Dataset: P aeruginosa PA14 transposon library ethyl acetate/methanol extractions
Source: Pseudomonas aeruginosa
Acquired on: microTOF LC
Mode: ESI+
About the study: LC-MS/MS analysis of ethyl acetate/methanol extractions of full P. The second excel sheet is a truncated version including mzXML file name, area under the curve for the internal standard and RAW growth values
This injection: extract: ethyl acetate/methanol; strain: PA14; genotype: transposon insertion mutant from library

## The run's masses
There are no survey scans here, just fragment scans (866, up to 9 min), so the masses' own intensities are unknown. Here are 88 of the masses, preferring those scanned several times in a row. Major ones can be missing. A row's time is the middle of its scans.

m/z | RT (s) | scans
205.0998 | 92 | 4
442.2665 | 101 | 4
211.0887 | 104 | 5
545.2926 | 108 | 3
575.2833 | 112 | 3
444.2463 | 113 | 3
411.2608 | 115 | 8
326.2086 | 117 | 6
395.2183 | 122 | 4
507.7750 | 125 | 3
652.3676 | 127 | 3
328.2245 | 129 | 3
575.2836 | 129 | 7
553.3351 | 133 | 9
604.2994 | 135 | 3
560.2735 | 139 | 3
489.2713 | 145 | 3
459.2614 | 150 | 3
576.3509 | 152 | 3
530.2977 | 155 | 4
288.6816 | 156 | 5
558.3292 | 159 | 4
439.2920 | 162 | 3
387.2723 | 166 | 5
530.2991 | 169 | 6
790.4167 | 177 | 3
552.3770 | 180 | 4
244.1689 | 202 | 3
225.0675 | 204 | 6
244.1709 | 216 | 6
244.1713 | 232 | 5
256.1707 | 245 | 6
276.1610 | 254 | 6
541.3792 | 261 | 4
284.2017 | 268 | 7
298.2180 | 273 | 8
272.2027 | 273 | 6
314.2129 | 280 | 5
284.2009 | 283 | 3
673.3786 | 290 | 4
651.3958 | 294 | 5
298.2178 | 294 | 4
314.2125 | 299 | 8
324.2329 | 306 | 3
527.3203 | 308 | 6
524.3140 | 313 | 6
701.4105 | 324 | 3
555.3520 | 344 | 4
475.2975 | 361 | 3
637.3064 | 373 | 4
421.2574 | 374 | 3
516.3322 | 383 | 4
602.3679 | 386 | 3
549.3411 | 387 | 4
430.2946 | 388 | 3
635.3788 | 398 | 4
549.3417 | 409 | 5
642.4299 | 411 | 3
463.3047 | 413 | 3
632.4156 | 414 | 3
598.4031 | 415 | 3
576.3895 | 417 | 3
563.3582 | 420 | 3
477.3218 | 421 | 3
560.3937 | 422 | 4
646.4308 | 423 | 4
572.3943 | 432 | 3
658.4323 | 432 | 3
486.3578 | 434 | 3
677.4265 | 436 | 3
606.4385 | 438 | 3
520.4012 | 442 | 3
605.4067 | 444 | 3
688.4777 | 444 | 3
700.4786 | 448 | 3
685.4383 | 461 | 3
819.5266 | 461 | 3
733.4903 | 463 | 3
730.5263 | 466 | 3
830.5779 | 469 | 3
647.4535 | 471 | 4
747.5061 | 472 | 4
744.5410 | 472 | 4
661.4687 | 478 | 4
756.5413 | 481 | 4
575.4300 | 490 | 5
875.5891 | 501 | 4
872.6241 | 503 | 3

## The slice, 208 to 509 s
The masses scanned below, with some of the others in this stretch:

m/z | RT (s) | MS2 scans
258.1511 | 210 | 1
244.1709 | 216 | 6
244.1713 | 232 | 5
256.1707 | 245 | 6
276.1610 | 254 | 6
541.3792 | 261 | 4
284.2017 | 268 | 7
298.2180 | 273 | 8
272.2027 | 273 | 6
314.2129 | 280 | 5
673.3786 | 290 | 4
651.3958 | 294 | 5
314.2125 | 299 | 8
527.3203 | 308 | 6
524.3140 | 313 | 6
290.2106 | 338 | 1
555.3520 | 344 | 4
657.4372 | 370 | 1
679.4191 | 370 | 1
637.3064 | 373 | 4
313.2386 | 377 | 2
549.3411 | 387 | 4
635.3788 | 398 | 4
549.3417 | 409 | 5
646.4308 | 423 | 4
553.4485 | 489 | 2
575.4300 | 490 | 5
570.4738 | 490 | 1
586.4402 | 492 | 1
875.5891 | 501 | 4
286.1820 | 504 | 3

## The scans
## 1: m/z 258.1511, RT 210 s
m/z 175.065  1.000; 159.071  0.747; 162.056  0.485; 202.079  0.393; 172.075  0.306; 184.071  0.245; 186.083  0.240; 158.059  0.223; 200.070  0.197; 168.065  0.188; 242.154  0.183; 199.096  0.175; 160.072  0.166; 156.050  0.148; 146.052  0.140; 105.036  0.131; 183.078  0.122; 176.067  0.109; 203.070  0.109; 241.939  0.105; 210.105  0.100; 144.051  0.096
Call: Tentative composition C16H20NO2+. Some main peaks are unassigned, so the spectrum may be mixed.

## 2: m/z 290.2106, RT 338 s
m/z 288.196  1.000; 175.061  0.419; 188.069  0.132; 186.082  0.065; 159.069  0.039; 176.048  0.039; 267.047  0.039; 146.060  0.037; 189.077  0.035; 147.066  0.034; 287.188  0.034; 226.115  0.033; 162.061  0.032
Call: Tentative composition C18H28NO2+. Another ion of the same compound would help confirm this.

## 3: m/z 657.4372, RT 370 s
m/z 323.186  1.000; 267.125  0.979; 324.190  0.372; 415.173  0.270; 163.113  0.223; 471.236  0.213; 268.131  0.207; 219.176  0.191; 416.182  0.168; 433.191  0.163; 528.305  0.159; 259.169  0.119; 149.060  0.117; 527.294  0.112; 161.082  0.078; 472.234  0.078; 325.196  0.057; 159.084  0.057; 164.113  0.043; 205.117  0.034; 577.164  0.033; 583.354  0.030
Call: [M+H]+ of C39H60O8; best candidate, uncertain: CC(C)(C)c1cc(CCC(=O)OCC(CO)(CO)COC(=O)CCc2cc(C(C)(C)C)c(O)c(C(C)(C)C)c2)cc(C(C)(C)C)c1O. Likely class: Benzene and substituted derivatives.
Possible structures for C39H60O8 [M+H]+ (probability):
- CC(C)(C)c1cc(CCC(=O)OCC(CO)(CO)COC(=O)CCc2cc(C(C)(C)C)c(O)c(C(C)(C)C)c2)cc(C(C)(C)C)c1O (0.64)
- CC(C)(C)c1cc(CCC(=O)OCC(C)(COC(=O)CCc2cc(C(C)(C)C)c(O)c(C(C)(C)C)c2)C(O)O)cc(C(C)(C)C)c1O (0.07)
- none of these (0.29)
Peak assignments:
- 149.060: C9H9O2+
- 161.082: C7H13O4+
- 163.113: C11H15O+
- 219.176: C15H23O+
- 259.169: C17H23O2+
- 267.125: C14H19O5+
- 323.186: C18H27O5+
- 415.173: C23H27O7+
- 471.236: C27H35O7+
- 527.294: C31H43O7+

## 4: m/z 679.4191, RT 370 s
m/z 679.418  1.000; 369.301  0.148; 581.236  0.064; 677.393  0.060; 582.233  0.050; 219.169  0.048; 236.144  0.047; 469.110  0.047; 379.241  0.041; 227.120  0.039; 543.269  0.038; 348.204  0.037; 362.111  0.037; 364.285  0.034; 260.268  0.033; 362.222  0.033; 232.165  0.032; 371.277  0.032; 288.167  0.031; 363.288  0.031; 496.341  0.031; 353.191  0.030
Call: Elutes with scan 3, and together they fit one molecule, C39H60O8, as [M+H]+ there and [M+Na]+ here. [M+Na]+ of C39H60O8; best candidate, uncertain: CC(C)(C)c1cc(CCC(=O)OCC(CO)(CO)COC(=O)CCc2cc(C(C)(C)C)c(O)c(C(C)(C)C)c2)cc(C(C)(C)C)c1O. Another ion of the same compound would help confirm this.
Peak assignments:
- 219.169: C13H24NaO+
- 379.241: C20H36NaO5+
- 679.418: C39H60NaO8+ precursor

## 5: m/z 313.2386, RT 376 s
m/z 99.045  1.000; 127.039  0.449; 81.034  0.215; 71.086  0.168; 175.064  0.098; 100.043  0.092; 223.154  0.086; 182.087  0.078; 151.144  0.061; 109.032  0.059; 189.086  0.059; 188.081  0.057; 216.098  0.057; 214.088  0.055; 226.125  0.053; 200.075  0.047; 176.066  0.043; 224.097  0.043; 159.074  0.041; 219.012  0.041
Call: Tentative composition C18H33O4+.
Peak assignments:
- 71.086: C5H11+
- 81.034: C5H5O+
- 99.045: C5H7O2+
- 127.039: C6H7O3+

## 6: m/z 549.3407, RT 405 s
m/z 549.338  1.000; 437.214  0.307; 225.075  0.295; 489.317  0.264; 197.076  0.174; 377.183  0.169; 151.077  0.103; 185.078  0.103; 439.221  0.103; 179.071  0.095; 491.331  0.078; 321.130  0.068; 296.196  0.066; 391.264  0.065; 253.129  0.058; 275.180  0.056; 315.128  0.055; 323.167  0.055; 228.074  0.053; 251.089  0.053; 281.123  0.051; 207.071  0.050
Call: Likely formula C29H50O8 ([M+Na]+, ion C29H50NaO8+). A better scan would help confirm this.
Peak assignments:
- 151.077: C9H11O2+
- 179.071: C10H11O3+
- 185.078: C7H14NaO4+
- 253.129: C10H21O7+
- 275.180: C21H23+
- 281.123: C11H21O8+
- 321.130: C15H22NaO6+
- 323.167: C14H27O8+
- 391.264: C27H35O2+
- 437.214: C21H34NaO8+
- 489.317: C27H46NaO6+ (C2H4O2 lost)
- 549.338: C29H50NaO8+ precursor

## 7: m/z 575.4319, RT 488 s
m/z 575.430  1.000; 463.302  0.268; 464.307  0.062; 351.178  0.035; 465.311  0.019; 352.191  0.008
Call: Likely formula C33H60O6 ([M+Na]+, ion C33H60NaO6+).
Possible structures for C33H60O6 [M+Na]+ (probability):
- tris(2-ethylhexyl) cyclohexane-1,2,4-tricarboxylate, CCCCC(CC)COC(=O)C1CCC(C(=O)OCC(CC)CCCC)C(C(=O)OCC(CC)CCCC)C1 (0.30)
- tris(2-ethylhexyl) cyclohexane-1,3,5-tricarboxylate, CCCCC(CC)COC(=O)C1CC(C(=O)OCC(CC)CCCC)CC(C(=O)OCC(CC)CCCC)C1 (0.10)
- tris(2-ethylhexyl) cyclohexane-1,2,3-tricarboxylate, CCCCC(CC)COC(=O)C1CCCC(C(=O)OCC(CC)CCCC)C1C(=O)OCC(CC)CCCC (0.04)
- tris(6-methylheptyl) cyclohexane-1,2,4-tricarboxylate, CC(C)CCCCCOC(=O)C1CCC(C(=O)OCCCCCC(C)C)C(C(=O)OCCCCCC(C)C)C1 (0.03)
- none of these (0.53)
Peak assignments:
- 351.178: C17H28NaO6+
- 463.302: C25H44NaO6+
- 575.430: C33H60NaO6+ precursor

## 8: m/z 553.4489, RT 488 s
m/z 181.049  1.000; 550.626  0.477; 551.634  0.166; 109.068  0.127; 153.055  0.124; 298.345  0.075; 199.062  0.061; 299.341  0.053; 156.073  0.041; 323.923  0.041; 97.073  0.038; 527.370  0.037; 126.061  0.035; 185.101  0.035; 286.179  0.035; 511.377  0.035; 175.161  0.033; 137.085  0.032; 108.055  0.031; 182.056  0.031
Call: Elutes with scan 7, and together they fit one molecule, C33H60O6, as [M+Na]+ there and [M+H]+ here. That would make the ion C33H61O6+.
Peak assignments:
- 153.055: C8H9O3+
- 181.049: C9H9O4+
- 199.062: C9H11O5+

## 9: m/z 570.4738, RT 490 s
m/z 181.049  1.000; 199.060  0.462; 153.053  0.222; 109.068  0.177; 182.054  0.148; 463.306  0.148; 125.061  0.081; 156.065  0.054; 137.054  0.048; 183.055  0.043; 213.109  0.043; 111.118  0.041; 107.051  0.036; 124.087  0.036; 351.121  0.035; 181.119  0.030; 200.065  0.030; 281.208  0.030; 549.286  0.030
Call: Appears at about the same time as scan 7, and the two masses fit one molecule, C33H60O6, as [M+Na]+ there and [M+NH4]+ here. So this ion is probably C33H64NO6+.
Possible structures for C33H60O6 [M+NH4]+ (probability):
- tris(2-ethylhexyl) cyclohexane-1,2,4-tricarboxylate, CCCCC(CC)COC(=O)C1CCC(C(=O)OCC(CC)CCCC)C(C(=O)OCC(CC)CCCC)C1 (0.19)
- tris(2-ethylhexyl) cyclohexane-1,2,3-tricarboxylate, CCCCC(CC)COC(=O)C1CCCC(C(=O)OCC(CC)CCCC)C1C(=O)OCC(CC)CCCC (0.05)
- tris(2-ethylhexyl) cyclohexane-1,3,5-tricarboxylate, CCCCC(CC)COC(=O)C1CC(C(=O)OCC(CC)CCCC)CC(C(=O)OCC(CC)CCCC)C1 (0.05)
- tris(6-methylheptyl) cyclohexane-1,2,4-tricarboxylate, CC(C)CCCCCOC(=O)C1CCC(C(=O)OCCCCCC(C)C)C(C(=O)OCCCCCC(C)C)C1 (0.04)
- trioctyl cyclohexane-1,2,4-tricarboxylate, CCCCCCCCOC(=O)C1CCC(C(=O)OCCCCCCCC)C(C(=O)OCCCCCCCC)C1 (0.04)
- none of these (0.63)
Peak assignments:
- 111.118: C8H15+
- 125.061: C7H9O2+
- 153.053: C8H9O3+
- 156.065: C7H10NO3+
- 181.049: C9H9O4+
- 199.060: C9H11O5+

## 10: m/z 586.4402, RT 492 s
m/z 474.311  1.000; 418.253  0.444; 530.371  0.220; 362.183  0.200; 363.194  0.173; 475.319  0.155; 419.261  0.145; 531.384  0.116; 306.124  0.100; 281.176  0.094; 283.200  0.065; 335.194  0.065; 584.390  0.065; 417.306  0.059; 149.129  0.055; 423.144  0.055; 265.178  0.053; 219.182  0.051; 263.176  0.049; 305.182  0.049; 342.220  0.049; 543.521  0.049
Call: Likely formula C36H60NO3P ([M+H]+, ion C36H61NO3P+).
Possible structures for C36H60NO3P [M+H]+ (probability):
- CCCCN(CCCC)P(=O)(Oc1ccc(C(C)(C)C)cc1C(C)(C)C)Oc1ccc(C(C)(C)C)cc1C(C)(C)C (in silico) (0.11)
- CC(C)(C)c1cc(C(C)(C)C)c(OP(N)(=O)Oc2c(C(C)(C)C)cc(C(C)(C)C)cc2C(C)(C)C)c(C(C)(C)C)c1 (in silico) (0.03)
- none of these (0.86)
Peak assignments:
- 263.176: C13H28O3P+
- 306.124: C16H21NO3P+
- 342.220: C18H33NO3P+
- 418.253: C24H37NO3P+
- 474.311: C28H45NO3P+
- 530.371: C32H53NO3P+ (C4H8 lost)

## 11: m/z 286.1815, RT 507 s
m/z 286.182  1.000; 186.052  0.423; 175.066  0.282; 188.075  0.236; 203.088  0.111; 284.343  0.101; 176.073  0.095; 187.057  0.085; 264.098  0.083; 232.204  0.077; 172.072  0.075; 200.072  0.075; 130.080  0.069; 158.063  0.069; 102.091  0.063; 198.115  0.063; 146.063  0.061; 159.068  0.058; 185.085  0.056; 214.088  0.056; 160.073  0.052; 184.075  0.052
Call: Tentative composition C18H24NO2+. A better scan would help confirm this. Some main peaks are unassigned, so the spectrum may be mixed.

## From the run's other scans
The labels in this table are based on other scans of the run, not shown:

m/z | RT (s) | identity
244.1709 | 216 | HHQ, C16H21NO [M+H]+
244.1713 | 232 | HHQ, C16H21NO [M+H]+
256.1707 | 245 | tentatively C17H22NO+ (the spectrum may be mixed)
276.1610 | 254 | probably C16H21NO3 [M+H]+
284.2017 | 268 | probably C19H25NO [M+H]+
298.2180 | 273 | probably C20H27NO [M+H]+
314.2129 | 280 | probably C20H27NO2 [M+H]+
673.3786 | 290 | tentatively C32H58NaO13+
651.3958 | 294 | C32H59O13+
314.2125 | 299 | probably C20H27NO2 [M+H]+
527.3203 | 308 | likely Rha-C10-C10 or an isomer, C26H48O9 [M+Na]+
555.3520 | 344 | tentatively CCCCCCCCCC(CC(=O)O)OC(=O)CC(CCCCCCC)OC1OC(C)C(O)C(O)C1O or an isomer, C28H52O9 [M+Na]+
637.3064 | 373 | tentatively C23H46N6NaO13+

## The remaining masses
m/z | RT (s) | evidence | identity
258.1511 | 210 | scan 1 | tentatively C16H20NO2+ (the spectrum may be mixed)
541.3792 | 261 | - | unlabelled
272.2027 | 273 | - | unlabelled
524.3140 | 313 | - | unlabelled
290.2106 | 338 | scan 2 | tentatively C18H28NO2+
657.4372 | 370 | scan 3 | tentatively CC(C)(C)c1cc(CCC(=O)OCC(CO)(CO)COC(=O)CCc2cc(C(C)(C)C)c(O)c(C(C)(C)C)c2)cc(C(C)(C)C)c1O, C39H60O8 [M+H]+, usually a lab contaminant
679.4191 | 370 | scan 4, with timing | probably [M+Na]+ of the molecule that gives 657.4372 (C39H60O8), usually a lab contaminant
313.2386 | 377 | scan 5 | tentatively C18H33O4+
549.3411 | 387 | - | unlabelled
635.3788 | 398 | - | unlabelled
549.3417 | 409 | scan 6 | probably C29H50O8 [M+Na]+
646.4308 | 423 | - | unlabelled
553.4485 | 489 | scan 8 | tentatively C33H61O6+
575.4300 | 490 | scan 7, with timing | probably [M+Na]+ of the molecule that gives 570.4738 (C33H60O6)
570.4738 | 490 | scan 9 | probably C33H60O6 [M+NH4]+
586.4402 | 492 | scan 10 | probably C36H60NO3P [M+H]+
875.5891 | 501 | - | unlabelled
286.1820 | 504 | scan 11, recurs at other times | tentatively C18H24NO2+ (the spectrum may be mixed) (perhaps background, or a peak's tail)

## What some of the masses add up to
- At 370 s, 2 masses probably come from one molecule, tentatively CC(C)(C)c1cc(CCC(=O)OCC(CO)(CO)COC(=O)CCc2cc(C(C)(C)C)c(O)c(C(C)(C)C)c2)cc(C(C)(C)C)c1O (C39H60O8), usually a lab contaminant: 657.4372 [M+H]+ and 679.4191 [M+Na]+.
- At 490 s, 2 masses probably come from one molecule, C33H60O6: 570.4738 [M+NH4]+ and 575.4300 [M+Na]+.